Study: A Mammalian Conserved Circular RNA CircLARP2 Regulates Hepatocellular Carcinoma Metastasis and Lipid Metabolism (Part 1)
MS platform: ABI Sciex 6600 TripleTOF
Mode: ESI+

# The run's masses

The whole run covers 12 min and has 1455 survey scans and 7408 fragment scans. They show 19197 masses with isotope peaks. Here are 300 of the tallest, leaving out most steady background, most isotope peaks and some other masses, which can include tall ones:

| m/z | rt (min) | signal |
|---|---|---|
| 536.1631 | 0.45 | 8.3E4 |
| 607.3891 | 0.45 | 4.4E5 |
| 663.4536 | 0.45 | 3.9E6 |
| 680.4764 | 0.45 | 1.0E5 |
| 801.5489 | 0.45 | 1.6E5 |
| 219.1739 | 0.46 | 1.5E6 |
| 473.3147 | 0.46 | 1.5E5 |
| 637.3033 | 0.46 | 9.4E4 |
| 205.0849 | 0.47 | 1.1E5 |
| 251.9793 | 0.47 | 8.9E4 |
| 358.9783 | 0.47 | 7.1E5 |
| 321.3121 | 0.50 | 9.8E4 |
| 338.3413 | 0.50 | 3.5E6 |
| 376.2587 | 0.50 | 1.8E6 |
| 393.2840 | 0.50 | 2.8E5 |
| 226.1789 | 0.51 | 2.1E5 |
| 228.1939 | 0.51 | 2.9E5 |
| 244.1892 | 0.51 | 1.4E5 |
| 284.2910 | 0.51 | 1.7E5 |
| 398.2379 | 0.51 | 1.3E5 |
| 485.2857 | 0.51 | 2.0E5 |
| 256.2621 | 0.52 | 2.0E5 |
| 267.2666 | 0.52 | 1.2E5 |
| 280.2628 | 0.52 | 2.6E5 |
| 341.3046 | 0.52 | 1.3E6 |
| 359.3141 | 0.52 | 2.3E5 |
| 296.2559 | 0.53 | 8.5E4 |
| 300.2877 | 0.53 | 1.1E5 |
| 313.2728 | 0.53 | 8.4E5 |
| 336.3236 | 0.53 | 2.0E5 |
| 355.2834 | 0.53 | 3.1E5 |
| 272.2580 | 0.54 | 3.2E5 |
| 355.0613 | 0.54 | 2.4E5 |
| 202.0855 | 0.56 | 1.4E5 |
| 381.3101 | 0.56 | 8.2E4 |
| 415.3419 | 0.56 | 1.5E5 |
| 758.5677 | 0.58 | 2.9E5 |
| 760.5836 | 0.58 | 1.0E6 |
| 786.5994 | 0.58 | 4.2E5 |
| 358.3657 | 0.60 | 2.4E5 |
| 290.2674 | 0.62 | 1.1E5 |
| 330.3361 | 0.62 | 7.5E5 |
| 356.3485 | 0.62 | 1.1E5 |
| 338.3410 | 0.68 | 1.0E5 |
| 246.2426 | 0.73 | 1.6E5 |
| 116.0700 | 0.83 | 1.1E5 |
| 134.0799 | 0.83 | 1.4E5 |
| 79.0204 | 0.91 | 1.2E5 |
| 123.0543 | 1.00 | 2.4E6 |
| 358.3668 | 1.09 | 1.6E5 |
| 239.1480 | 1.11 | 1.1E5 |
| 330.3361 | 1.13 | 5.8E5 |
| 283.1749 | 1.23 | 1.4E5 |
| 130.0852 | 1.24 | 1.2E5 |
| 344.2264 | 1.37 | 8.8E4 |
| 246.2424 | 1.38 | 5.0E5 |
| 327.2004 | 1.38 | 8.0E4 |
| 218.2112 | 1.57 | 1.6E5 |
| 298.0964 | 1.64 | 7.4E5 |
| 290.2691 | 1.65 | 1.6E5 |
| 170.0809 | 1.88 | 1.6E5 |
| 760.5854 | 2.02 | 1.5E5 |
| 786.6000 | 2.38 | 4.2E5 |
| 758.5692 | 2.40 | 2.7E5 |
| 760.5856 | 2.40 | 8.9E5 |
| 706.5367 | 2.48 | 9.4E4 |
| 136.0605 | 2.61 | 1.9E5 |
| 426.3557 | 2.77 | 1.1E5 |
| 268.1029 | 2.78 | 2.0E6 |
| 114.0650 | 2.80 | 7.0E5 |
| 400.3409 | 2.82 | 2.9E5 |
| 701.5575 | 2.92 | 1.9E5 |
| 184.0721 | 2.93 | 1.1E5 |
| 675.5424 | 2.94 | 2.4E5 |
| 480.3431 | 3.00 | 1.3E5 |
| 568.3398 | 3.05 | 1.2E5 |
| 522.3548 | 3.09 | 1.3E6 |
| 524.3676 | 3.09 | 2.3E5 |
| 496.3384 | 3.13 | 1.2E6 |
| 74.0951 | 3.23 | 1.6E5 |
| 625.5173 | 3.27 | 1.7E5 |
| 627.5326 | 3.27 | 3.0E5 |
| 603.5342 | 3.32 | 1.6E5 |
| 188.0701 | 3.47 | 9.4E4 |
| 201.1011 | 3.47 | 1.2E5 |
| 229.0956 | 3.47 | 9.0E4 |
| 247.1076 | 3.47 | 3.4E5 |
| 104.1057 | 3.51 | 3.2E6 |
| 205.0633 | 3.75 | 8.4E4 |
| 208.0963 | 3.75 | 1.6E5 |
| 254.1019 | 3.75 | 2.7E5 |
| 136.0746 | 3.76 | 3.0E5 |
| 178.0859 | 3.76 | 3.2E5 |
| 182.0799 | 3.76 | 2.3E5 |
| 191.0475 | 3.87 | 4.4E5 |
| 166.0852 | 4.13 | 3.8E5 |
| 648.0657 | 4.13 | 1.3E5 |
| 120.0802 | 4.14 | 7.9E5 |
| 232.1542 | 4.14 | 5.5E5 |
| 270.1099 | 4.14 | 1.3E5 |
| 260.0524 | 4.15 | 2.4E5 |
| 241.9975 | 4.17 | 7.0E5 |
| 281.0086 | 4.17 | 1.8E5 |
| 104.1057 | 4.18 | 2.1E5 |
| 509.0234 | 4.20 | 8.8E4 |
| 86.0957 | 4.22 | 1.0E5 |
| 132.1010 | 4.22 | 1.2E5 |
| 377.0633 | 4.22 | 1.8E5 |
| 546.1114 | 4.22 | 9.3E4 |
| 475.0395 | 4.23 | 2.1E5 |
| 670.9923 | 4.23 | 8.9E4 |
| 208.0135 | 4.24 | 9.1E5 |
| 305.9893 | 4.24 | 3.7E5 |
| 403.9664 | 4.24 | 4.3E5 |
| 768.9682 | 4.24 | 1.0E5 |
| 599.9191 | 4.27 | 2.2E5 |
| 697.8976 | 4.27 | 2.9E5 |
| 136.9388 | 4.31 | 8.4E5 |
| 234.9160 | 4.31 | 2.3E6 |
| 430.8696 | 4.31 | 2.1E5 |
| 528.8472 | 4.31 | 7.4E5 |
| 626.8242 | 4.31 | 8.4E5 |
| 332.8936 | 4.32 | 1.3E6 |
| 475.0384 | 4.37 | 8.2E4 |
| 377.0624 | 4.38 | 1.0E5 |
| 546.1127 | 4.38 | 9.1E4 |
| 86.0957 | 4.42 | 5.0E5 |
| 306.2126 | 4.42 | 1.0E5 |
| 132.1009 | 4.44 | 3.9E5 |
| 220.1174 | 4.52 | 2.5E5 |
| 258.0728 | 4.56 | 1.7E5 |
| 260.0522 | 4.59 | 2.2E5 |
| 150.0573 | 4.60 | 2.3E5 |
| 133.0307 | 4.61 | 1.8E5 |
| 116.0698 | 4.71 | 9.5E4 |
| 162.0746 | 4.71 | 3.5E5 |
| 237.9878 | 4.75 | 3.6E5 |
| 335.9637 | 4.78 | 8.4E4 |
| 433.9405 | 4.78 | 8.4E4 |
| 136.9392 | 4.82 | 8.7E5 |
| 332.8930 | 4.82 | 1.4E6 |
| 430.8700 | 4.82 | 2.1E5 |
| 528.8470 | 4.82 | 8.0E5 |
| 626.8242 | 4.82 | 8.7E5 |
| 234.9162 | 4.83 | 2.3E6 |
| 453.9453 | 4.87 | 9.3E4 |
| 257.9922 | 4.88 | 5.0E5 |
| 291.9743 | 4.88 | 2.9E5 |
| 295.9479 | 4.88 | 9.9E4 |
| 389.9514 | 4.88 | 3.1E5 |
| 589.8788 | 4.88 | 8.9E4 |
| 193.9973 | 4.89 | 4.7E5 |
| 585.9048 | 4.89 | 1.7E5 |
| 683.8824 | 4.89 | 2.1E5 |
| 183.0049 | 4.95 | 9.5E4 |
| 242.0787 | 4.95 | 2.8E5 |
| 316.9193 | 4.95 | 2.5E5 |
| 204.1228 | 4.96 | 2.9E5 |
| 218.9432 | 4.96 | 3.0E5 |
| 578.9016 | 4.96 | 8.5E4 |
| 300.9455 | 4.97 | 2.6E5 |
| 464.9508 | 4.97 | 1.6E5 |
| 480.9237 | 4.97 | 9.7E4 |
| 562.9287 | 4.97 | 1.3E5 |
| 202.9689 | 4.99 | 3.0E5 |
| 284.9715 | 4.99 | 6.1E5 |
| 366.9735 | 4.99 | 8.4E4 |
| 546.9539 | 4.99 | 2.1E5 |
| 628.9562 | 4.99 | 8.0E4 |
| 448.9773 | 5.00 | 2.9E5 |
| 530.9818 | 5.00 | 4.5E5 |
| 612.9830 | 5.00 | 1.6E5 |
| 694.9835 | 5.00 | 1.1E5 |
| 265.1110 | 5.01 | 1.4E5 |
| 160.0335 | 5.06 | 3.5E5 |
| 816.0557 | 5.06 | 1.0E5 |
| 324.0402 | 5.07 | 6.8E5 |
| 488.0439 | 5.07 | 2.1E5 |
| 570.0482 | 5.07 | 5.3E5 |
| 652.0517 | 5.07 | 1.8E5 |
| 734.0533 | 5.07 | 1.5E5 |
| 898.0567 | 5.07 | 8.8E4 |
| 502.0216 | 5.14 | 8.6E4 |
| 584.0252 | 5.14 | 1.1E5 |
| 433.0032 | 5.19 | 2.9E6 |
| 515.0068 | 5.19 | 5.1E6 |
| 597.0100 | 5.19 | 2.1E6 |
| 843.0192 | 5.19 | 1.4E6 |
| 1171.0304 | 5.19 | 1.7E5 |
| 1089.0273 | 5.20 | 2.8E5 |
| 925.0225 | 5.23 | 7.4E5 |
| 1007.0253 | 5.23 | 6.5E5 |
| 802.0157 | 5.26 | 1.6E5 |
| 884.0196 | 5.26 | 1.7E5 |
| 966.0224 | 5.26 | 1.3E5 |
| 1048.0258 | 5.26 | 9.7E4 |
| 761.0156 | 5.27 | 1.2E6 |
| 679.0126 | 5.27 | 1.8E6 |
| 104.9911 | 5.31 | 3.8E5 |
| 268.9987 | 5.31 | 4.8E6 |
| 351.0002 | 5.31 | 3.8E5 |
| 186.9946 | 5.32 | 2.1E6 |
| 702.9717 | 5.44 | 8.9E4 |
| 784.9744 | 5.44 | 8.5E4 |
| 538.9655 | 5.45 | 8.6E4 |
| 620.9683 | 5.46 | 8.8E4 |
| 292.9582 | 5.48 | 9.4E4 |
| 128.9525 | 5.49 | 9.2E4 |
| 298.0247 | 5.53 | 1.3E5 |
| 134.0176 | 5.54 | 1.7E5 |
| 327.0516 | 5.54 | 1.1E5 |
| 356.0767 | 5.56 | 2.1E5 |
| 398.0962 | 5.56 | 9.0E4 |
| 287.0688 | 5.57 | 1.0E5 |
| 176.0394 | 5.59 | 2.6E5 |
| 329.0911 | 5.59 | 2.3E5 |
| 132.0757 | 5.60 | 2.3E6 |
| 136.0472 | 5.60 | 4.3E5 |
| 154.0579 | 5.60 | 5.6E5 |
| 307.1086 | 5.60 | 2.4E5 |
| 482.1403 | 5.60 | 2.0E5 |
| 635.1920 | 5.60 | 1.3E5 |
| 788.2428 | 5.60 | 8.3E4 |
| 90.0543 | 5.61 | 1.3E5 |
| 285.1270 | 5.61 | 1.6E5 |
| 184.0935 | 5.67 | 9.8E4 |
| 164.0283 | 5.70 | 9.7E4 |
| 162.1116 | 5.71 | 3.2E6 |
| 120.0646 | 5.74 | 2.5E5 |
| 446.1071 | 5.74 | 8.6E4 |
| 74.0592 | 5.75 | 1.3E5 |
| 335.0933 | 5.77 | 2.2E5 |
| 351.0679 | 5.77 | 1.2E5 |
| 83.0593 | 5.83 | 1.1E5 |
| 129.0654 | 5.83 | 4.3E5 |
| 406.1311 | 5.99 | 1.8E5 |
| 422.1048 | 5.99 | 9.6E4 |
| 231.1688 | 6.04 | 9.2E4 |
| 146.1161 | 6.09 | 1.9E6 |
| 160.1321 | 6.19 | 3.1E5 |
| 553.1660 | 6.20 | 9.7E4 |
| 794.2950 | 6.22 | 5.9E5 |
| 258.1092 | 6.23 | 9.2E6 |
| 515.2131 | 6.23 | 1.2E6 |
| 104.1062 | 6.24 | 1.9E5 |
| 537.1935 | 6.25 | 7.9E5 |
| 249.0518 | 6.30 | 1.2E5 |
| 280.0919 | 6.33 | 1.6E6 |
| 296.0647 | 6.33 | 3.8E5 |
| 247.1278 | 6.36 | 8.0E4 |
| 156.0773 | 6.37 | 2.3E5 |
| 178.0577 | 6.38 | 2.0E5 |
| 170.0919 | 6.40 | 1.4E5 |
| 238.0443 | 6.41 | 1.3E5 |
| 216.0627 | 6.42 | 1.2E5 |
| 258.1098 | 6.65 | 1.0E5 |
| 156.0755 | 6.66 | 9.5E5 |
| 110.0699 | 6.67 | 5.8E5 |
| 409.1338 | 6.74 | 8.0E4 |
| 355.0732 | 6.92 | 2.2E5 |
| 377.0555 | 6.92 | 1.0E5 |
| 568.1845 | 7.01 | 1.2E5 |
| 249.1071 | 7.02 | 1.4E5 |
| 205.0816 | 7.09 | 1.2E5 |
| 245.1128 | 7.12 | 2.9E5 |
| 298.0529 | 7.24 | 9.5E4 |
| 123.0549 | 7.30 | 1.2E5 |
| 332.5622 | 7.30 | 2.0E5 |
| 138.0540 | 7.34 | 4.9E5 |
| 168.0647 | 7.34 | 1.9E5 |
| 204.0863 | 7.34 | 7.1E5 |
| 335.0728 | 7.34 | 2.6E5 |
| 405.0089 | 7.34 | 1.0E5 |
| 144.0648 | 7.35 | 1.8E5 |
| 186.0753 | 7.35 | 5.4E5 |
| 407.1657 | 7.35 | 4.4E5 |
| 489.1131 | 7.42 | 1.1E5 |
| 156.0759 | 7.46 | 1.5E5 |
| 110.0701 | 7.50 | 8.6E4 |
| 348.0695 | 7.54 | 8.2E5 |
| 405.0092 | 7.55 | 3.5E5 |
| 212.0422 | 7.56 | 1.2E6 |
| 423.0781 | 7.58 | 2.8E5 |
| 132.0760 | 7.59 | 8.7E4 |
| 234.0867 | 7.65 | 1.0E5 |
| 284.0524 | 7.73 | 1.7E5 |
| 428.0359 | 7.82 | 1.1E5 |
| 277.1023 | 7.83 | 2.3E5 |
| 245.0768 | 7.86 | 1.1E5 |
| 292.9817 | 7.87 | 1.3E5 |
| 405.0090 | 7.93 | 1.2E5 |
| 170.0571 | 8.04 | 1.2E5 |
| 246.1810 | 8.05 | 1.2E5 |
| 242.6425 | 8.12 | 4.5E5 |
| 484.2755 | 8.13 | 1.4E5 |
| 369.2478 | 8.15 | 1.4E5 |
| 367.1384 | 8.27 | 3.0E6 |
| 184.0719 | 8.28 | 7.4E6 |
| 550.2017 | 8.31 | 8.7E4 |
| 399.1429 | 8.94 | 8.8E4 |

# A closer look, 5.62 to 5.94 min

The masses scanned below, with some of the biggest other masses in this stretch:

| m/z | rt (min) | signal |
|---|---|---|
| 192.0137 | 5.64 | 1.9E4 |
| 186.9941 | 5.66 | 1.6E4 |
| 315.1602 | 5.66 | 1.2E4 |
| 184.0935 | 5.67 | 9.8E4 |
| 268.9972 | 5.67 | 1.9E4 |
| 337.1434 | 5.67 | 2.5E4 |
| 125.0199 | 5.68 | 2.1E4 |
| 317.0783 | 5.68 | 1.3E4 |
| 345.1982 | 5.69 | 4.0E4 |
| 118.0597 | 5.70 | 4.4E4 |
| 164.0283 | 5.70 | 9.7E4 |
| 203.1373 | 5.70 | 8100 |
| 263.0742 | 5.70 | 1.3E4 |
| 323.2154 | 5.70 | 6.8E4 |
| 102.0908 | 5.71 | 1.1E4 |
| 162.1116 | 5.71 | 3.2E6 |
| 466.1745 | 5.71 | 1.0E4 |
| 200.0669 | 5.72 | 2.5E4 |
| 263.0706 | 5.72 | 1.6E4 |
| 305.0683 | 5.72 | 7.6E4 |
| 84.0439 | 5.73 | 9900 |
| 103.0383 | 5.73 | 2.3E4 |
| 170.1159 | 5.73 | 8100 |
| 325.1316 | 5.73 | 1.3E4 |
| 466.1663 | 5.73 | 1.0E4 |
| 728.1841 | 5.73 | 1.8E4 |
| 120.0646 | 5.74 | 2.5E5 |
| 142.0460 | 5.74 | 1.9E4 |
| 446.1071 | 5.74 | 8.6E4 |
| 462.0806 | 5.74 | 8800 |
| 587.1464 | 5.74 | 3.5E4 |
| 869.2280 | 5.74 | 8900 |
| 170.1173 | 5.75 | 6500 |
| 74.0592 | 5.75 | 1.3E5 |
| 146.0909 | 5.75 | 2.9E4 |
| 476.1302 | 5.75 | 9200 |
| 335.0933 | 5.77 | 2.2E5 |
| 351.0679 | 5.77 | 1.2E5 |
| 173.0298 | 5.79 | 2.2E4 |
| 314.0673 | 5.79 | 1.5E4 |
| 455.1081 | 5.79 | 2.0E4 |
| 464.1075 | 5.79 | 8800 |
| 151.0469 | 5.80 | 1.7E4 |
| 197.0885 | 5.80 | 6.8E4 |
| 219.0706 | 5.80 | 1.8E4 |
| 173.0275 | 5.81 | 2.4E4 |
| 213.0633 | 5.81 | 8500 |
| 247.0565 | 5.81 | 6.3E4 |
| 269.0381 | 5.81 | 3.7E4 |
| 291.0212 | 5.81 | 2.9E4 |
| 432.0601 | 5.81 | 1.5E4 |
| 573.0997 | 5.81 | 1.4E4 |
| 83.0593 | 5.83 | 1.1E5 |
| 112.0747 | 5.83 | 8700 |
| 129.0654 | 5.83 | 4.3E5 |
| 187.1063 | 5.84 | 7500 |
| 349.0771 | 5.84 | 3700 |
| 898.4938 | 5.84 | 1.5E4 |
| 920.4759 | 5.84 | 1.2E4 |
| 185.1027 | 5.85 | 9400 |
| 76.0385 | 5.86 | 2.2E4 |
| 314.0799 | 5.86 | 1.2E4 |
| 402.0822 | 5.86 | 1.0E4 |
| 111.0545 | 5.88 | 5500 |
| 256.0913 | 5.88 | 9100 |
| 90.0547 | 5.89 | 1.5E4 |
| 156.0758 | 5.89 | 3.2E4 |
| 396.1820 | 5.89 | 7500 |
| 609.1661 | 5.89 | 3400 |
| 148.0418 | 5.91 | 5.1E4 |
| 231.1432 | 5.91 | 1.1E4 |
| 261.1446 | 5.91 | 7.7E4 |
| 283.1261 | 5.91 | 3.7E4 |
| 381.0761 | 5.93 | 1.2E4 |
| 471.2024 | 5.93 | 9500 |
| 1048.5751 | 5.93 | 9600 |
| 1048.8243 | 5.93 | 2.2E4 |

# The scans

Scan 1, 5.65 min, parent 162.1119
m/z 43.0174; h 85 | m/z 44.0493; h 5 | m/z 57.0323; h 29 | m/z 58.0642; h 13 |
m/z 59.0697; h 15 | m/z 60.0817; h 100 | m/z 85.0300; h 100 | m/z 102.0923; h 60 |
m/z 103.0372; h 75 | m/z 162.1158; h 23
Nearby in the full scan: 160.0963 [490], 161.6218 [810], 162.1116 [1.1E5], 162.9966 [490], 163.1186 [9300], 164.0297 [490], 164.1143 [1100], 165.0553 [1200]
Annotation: Composition C7H16NO3+; not identified further. Class: Organonitrogen compounds.
Peak assignments:
- 43.0174 C2H3O+ (C5H13NO2 lost)
- 44.0493 C2H6N+ (C5H10O3 lost)
- 57.0323 C3H5O+ (C4H11NO2 lost)
- 58.0642 C3H8N+ (C4H8O3 lost)
- 60.0817 C3H10N+ (C4H6O3 lost)
- 102.0923 C5H12NO+ (C2H4O2 lost)

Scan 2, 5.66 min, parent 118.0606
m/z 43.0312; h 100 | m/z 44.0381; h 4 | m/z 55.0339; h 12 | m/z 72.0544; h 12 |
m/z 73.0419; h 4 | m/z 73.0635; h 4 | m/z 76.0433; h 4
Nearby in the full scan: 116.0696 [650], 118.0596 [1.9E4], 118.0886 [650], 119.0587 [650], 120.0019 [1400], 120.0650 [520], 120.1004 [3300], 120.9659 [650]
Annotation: Likely formula C3H7N3O2 ([M+H]+, ion C3H8N3O2+). Much of the strong signal is not assigned to this ion.

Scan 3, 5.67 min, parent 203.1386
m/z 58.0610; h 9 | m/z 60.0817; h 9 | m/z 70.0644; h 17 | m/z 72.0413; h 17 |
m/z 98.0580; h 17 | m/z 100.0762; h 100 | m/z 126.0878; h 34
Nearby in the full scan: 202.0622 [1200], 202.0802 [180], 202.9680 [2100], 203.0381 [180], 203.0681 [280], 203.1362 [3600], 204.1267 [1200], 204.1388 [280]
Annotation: Tentatively N-Acetylisoputreanine, CC(=O)NCCCNCCCC(=O)O (C9H18N2O3, [M+H]+).
Peak assignments:
- 60.0817 C3H10N+ (C6H9NO3 lost)
- 70.0644 C4H8N+ (C5H11NO3 lost)
- 100.0762 C5H10NO+ (C4H9NO2 lost)
Structure candidates for C9H18N2O3 [M+H]+, most likely first:
- 0.66 N-Acetylisoputreanine, CC(=O)NCCCNCCCC(=O)O
- 0.34 other

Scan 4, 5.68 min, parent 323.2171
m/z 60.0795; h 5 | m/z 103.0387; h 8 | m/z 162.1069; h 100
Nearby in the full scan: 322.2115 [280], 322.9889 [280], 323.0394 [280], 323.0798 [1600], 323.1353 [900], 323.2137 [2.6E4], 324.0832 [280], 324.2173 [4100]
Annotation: Elutes with scan 1, and together they fit one molecule, C7H15NO3, as [M+H]+ there and [2M+H]+ here. From this scan alone: Small ions: 103.0387 C4H7O3+, 60.0795 C3H10N+.

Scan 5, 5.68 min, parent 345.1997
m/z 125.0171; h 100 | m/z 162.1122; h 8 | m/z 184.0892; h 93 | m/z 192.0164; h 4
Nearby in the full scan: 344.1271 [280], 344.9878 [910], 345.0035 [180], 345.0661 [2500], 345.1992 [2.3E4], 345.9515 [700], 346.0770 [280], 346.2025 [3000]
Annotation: Comes out with scan 1, and together they fit one molecule, C7H15NO3, as [M+H]+ there and [2M+Na]+ here. So this ion is probably C14H30N2NaO6+.

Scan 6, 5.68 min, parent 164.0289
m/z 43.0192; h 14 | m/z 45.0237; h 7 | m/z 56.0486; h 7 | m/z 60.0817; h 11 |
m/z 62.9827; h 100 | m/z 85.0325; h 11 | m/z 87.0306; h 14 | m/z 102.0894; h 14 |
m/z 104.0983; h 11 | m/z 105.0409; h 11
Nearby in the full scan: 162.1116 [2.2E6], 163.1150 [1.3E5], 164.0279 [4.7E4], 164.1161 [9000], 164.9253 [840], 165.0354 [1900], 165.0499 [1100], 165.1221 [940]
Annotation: Not annotated.

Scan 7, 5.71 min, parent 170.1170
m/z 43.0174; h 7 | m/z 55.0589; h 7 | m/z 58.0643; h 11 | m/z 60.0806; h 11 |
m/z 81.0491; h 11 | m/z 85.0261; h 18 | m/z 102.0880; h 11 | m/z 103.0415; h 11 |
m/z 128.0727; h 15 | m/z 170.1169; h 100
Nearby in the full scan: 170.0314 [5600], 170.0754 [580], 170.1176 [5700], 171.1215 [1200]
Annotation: Tentative composition C9H16NO2+. The spectrum may be mixed.

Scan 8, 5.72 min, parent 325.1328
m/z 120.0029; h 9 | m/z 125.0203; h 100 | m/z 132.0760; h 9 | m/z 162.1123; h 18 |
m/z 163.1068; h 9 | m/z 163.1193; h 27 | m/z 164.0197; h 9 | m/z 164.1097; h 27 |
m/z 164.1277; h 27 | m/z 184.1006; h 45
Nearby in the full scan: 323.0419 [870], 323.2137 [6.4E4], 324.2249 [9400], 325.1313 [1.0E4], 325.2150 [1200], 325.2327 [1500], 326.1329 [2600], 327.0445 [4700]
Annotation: Ranked ion formulas (unconfirmed): C14H21N4O3S+ 0.12.

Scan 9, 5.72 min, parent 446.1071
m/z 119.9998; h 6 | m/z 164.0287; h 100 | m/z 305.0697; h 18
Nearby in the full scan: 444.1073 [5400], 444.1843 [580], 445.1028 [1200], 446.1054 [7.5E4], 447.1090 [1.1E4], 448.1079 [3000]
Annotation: No annotation.

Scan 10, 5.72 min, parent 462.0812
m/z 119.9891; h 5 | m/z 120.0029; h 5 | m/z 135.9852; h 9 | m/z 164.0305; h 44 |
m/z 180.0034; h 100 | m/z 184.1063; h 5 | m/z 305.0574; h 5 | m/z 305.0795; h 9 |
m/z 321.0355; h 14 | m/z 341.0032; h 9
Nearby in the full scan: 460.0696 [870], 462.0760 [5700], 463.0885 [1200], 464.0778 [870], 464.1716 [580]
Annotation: Ranked ion formulas (unconfirmed): C16H20N3O11S+ 0.11.

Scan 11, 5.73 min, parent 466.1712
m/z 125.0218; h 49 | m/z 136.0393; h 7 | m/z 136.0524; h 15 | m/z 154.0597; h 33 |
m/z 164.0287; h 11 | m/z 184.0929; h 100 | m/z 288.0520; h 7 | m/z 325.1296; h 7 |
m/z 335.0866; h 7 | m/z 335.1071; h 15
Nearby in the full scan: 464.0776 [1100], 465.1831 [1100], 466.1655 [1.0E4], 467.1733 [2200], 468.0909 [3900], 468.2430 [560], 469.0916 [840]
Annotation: Unknown.

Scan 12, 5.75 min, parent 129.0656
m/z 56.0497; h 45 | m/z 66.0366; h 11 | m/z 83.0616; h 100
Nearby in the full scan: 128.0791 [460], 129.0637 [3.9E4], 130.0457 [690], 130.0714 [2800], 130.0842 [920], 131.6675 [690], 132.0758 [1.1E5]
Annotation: Tentatively 2-Amino-4-cyanobutanoic acid, N#CCCC(N)C(=O)O (C5H8N2O2, [M+H]+). Class: Carboxylic acids and derivatives.
Peak assignments:
- 56.0497 C3H6N+ (C2H3NO2 lost)
- 83.0616 C4H7N2+ (CH2O2 lost)
Structure candidates for C5H8N2O2 [M+H]+, most likely first:
- 0.68 2-Amino-4-cyanobutanoic acid, N#CCCC(N)C(=O)O
- 0.07 1,2,3,4-tetrahydropyridazine-3-carboxylic acid, O=C(O)C1CC=CNN1
- 0.07 1,2,3,6-tetrahydropyrazine-2-carboxylic acid, O=C(O)C1CN=CCN1
- 0.18 other

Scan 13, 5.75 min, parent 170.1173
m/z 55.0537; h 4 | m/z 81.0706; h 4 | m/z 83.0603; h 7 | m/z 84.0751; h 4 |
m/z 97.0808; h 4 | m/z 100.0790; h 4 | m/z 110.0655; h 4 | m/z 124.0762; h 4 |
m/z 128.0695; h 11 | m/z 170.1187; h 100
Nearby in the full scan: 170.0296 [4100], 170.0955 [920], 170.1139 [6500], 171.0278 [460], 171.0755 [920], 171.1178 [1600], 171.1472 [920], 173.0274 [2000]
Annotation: Likely formula C9H15NO2 ([M+H]+, ion C9H16NO2+).

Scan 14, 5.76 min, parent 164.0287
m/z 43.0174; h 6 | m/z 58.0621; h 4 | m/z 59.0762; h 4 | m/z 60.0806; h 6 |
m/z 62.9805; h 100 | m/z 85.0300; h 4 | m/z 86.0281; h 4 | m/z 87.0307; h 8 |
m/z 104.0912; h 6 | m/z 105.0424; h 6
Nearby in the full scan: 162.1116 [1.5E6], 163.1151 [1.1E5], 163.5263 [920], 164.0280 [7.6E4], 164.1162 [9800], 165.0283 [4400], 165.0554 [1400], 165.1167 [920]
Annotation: No annotation.

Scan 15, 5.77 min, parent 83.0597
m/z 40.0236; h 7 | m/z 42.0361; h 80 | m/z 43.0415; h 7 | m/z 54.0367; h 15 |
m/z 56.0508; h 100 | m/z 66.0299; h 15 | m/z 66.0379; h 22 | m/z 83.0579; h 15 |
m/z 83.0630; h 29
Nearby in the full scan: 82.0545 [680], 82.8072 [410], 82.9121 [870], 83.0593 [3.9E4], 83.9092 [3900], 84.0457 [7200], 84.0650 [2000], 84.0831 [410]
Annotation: Composition C4H7N2+; not identified further. May be an in-source fragment.

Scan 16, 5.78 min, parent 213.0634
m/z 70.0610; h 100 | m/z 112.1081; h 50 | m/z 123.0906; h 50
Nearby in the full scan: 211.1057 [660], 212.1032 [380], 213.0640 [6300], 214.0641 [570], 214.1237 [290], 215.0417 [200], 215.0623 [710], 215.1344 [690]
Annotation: Tentative composition C7H14KN2O3+. Another ion of the same compound would help confirm this.

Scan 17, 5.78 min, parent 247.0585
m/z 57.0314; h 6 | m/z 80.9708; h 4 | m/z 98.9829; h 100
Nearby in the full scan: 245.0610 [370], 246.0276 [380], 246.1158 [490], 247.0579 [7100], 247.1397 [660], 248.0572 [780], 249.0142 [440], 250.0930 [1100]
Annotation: Composition C6H16O8P+; not identified further. This scan alone may not settle the call.
Peak assignments:
- 98.9829 H4O4P+ (C6H12O4 lost)
Structure candidates for C6H15O8P [M+H]+, most likely first:
- 0.18 glycero-3-phospho-(1'-glycerol), O=P(O)(OCC(O)CO)OCC(O)CO
- 0.04 O=P(O)(OCC(O)CO)OC(CO)CO
- 0.78 other

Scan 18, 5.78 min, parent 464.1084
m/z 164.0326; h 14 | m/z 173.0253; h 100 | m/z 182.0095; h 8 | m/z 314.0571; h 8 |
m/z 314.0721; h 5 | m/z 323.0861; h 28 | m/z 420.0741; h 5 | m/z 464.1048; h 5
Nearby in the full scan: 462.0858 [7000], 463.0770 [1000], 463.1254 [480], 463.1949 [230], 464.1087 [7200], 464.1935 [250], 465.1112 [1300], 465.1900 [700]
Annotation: Not annotated.

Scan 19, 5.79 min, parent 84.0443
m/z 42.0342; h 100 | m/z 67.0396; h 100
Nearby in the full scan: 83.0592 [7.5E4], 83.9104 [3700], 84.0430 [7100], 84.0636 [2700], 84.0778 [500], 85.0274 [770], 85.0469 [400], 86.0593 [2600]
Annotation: Tentative composition C4H6NO+. May be an in-source fragment. The spectrum may be mixed.
Peak assignments:
- 42.0342 C2H4N+ (C2H2O lost)

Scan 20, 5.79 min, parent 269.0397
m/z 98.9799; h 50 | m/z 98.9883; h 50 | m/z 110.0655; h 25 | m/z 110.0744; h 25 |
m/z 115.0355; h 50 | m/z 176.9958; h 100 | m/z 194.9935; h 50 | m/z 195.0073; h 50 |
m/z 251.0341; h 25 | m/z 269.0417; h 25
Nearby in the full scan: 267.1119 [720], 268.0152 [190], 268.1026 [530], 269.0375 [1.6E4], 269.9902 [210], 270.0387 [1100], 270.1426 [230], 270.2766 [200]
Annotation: Comes out with scan 17, and together they fit one molecule, C6H15O8P, as [M+H]+ there and [M+Na]+ here. The ion is then C6H15NaO8P+.

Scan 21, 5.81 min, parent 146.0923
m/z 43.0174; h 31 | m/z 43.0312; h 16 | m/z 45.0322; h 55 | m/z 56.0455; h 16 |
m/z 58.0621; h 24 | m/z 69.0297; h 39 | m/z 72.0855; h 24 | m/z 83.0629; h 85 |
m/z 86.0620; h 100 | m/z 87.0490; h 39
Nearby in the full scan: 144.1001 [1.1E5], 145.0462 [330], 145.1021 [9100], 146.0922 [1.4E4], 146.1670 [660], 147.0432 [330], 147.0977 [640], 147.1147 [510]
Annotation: Likely formula C5H11N3O2 ([M+H]+, ion C5H12N3O2+). Much of the strong signal is not assigned to this ion.

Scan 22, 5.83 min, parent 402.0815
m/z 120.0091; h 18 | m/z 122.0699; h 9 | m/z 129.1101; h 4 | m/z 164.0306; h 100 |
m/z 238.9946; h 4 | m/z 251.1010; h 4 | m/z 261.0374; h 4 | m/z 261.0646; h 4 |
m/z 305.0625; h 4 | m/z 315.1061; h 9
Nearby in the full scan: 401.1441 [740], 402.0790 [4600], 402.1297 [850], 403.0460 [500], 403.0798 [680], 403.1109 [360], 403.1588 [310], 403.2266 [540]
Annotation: Ranked ion formulas (unconfirmed): C17H16ClF3N3O3+ 0.39.

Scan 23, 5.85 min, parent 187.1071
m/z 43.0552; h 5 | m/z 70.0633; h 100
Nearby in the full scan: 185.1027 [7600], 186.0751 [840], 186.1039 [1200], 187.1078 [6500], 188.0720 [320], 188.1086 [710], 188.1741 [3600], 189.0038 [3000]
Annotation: Tentative composition C8H15N2O3+.

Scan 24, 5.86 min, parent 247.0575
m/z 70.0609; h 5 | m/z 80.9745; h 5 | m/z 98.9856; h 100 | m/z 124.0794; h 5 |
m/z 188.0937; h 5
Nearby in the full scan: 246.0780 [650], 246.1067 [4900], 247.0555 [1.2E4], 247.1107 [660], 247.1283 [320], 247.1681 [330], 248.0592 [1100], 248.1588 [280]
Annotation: Composition C6H16O8P+; not identified further. This scan alone may not settle the call.

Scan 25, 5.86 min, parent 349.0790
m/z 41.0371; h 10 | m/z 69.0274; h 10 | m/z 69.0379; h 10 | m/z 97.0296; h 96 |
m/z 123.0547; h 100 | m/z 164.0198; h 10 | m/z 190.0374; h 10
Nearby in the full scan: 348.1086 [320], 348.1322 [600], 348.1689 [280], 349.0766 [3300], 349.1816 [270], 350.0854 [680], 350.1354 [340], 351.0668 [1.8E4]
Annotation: Tentative composition C12H18N2O8P+.
Peak assignments:
- 41.0371 C3H5+
- 97.0296 C5H5O2+
- 123.0547 C6H7N2O+
Structure candidates for C12H18N2O8P [M]+, most likely first:
- 0.22 COP(=O)(O)OCC1OC([n+]2cccc(C(N)=O)c2)C(O)C1O
- 0.78 other

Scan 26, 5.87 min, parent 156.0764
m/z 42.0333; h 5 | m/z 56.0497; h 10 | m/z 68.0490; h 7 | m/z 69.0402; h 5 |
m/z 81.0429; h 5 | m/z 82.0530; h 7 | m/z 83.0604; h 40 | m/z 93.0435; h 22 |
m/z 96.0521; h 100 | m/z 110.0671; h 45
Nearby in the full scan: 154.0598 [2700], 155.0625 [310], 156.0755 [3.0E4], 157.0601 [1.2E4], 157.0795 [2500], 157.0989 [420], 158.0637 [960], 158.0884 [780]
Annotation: Likely formula C6H9N3O2 ([M+H]+, ion C6H10N3O2+).

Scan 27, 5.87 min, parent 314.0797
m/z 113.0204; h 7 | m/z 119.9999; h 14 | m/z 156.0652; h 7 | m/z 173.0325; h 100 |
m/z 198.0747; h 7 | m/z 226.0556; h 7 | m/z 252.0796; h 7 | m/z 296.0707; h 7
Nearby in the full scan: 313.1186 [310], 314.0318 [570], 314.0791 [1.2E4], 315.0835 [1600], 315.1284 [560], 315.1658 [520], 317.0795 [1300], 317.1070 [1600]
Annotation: Ranked ion formulas (unconfirmed): C12H16N3O5S+ 0.69. Top candidate: [M+H]+ of C12H15N3O5S. Assuming C12H16N3O5S+: peaks explained: 296.0707 C12H14N3O4S+, 252.0796 C11H14N3O2S+, 198.0747 C9H12NO4+, 156.0652 C7H10NO3+.

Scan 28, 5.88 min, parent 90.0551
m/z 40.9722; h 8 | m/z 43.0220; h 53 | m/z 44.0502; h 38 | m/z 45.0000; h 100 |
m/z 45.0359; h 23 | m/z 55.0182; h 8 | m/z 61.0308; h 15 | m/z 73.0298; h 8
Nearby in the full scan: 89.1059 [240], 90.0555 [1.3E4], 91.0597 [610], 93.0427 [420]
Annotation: Composition C3H8NO2+; not identified further. Much of the strong signal is not assigned to this ion.

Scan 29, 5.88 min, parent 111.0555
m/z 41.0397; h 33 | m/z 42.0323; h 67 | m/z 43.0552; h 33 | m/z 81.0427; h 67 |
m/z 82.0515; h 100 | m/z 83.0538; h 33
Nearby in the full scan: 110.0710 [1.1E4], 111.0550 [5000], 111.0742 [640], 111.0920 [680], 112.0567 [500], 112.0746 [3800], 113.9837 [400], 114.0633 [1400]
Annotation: Composition C5H7N2O+; not identified further. May be an in-source fragment.
Peak assignments:
- 41.0397 C3H5+ (C2H2N2O lost)
- 42.0323 C2H4N+ (C3H3NO lost)
- 43.0552 C3H7+ (C2N2O lost)

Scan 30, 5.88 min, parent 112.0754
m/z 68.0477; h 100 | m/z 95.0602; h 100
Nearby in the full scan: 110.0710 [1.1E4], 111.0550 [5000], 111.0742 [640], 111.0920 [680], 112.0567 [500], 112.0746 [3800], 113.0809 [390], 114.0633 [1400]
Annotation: Tentative composition C6H10NO+. This scan alone may not settle the call. Much of the strong signal is not assigned to this ion.

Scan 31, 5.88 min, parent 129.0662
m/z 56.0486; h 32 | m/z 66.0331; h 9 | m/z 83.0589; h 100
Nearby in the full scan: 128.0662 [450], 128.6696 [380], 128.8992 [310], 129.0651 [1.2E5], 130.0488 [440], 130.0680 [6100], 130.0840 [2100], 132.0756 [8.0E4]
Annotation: Tentatively 2-Amino-4-cyanobutanoic acid, N#CCCC(N)C(=O)O (C5H8N2O2, [M+H]+). Class: Carboxylic acids and derivatives.
Peak assignments:
- 56.0486 C3H6N+ (C2H3NO2 lost)
- 66.0331 C4H4N+ (CH5NO2 lost)
- 83.0589 C4H7N2+ (CH2O2 lost)
Structure candidates for C5H8N2O2 [M+H]+, most likely first:
- 0.68 2-Amino-4-cyanobutanoic acid, N#CCCC(N)C(=O)O
- 0.07 1,2,3,4-tetrahydropyridazine-3-carboxylic acid, O=C(O)C1CC=CNN1
- 0.07 1,2,3,6-tetrahydropyrazine-2-carboxylic acid, O=C(O)C1CN=CCN1
- 0.18 other

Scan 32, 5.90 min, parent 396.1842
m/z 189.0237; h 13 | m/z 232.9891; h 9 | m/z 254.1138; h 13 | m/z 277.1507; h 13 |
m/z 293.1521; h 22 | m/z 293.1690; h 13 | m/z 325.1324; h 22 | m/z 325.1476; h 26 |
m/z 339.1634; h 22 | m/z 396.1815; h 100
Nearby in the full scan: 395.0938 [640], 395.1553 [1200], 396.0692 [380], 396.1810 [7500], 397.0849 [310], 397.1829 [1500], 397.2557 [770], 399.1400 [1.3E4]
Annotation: Unknown.

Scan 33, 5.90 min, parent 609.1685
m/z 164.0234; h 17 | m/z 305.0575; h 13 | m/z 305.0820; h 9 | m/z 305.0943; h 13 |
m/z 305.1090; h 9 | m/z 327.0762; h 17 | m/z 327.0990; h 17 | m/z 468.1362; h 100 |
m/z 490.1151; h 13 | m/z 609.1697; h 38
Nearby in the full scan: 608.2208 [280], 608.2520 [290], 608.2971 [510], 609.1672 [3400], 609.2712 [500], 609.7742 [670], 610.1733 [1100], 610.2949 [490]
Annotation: Ranked ion formulas (unconfirmed): C28H30N2NaO12+ 0.13.

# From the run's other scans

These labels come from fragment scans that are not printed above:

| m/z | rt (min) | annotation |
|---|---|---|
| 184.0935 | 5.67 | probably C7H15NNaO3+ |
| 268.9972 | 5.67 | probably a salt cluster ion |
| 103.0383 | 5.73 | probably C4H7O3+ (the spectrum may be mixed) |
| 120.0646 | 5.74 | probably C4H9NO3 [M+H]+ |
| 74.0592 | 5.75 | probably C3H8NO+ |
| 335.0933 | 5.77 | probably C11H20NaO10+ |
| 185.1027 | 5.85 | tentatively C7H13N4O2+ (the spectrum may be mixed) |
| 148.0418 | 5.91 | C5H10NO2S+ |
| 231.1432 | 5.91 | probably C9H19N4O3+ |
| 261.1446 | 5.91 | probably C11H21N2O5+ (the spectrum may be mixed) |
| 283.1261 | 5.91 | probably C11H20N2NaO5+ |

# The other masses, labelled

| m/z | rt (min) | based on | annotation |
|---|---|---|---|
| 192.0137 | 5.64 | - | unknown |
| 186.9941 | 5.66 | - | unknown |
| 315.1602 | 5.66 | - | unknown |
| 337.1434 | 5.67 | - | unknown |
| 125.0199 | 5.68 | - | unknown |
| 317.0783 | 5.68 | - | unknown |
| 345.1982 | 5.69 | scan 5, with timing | probably [2M+Na]+ of the molecule that gives 162.1116 (C7H15NO3) |
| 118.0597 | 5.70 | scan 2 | probably C3H7N3O2 [M+H]+ (the spectrum may be mixed) |
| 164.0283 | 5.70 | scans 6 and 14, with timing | probably [M+2Na-H]+ of the molecule that gives 120.0646 (C4H9NO3) |
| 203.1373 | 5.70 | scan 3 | tentatively N-Acetylisoputreanine, C9H18N2O3 [M+H]+ |
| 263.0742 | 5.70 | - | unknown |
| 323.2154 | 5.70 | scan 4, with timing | probably [2M+H]+ of the molecule that gives 162.1116 (C7H15NO3) |
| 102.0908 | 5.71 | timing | probably an in-source fragment of the molecule that gives 162.1116 (C7H15NO3) |
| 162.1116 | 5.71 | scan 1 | C7H16NO3+, which with 200.0669, 323.2154, 345.1982 and 102.0908 fits [M+H]+ of C7H15NO3 |
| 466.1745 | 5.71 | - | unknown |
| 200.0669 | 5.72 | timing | probably [M+K]+ of the molecule that gives 162.1116 (C7H15NO3) |
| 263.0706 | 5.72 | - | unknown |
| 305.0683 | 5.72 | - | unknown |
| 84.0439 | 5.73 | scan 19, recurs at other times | tentatively C4H6NO+ (the spectrum may be mixed) (perhaps background, or a peak's tail) |
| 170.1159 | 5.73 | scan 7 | tentatively C9H16NO2+ (the spectrum may be mixed) |
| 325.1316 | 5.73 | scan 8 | unknown |
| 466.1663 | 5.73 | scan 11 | unknown |
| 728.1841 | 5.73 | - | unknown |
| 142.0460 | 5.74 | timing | probably [M+Na]+ of the molecule that gives 120.0646 (C4H9NO3) |
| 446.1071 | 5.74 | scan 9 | unknown |
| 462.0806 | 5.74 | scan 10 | unknown |
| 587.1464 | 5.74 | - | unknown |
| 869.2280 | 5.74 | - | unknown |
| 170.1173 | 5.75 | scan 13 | probably C9H15NO2 [M+H]+ |
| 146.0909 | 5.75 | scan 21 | probably C5H11N3O2 [M+H]+ (the spectrum may be mixed) |
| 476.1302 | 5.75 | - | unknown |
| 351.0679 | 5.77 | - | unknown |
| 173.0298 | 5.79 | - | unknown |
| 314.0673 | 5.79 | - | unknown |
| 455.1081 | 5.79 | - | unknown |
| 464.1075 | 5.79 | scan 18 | unknown |
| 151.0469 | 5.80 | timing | probably [M+Na]+ of the molecule that gives 129.0654 (tentatively 2-Amino-4-cyanobutanoic acid) |
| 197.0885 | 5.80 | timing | probably [M+Na]+ of the molecule that gives 213.0633 (tentatively C7H14N2O3) |
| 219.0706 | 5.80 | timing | probably [M+2Na-H]+ of the molecule that gives 213.0633 (tentatively C7H14N2O3) |
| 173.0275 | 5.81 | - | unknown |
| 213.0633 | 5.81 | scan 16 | tentatively C7H14KN2O3+, which with 197.0885 and 219.0706 fits [M+K]+ of C7H14N2O3 |
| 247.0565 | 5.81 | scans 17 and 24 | probably C6H16O8P+, which with 269.0381 and 291.0212 fits [M+H]+ of C6H15O8P |
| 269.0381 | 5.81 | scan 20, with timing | probably [M+Na]+ of the molecule that gives 247.0565 (C6H15O8P) |
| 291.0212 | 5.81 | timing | probably [M+2Na-H]+ of the molecule that gives 247.0565 (C6H15O8P) |
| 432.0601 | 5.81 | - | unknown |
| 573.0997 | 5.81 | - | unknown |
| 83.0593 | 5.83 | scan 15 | probably C4H7N2+ |
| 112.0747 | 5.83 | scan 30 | tentatively C6H10NO+ (the spectrum may be mixed) |
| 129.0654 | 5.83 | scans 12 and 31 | tentatively 2-Amino-4-cyanobutanoic acid, C5H8N2O2 [M+H]+ |
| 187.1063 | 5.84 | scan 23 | tentatively C8H15N2O3+ |
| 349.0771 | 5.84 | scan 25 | tentatively C12H18N2O8P+ |
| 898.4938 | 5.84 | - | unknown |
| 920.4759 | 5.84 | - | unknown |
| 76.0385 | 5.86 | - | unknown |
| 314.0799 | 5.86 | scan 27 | unknown |
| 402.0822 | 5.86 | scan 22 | unknown |
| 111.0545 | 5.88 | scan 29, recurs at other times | C5H7N2O+ (perhaps background, or a peak's tail) |
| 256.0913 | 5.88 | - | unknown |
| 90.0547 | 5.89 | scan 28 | probably C3H8NO2+ (the spectrum may be mixed) |
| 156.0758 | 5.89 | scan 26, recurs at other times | probably C6H9N3O2 [M+H]+ (perhaps background, or a peak's tail) |
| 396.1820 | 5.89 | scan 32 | unknown |
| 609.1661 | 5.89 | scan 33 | unknown |
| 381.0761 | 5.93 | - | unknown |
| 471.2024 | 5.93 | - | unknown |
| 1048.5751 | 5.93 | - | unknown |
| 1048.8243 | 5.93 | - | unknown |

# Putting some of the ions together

- At 5.71 min, 5 masses probably come from one molecule, C7H15NO3: 162.1116 [M+H]+, 200.0669 [M+K]+, 323.2154 [2M+H]+, 345.1982 [2M+Na]+ and 102.0908 fragment.
- At 5.74 min, 3 masses probably come from one molecule, C4H9NO3: 120.0646 [M+H]+, 142.0460 [M+Na]+ and 164.0283 [M+2Na-H]+.
- At 5.81 min, 3 masses probably come from one molecule, C6H15O8P: 247.0565 [M+H]+, 269.0381 [M+Na]+ and 291.0212 [M+2Na-H]+.
- At 5.81 min, 3 masses probably come from one molecule, C7H14N2O3: 213.0633 [M+K]+, 197.0885 [M+Na]+ and 219.0706 [M+2Na-H]+.
- At 5.83 min, 2 masses probably come from one molecule, tentatively 2-Amino-4-cyanobutanoic acid (C5H8N2O2): 129.0654 [M+H]+ and 151.0469 [M+Na]+.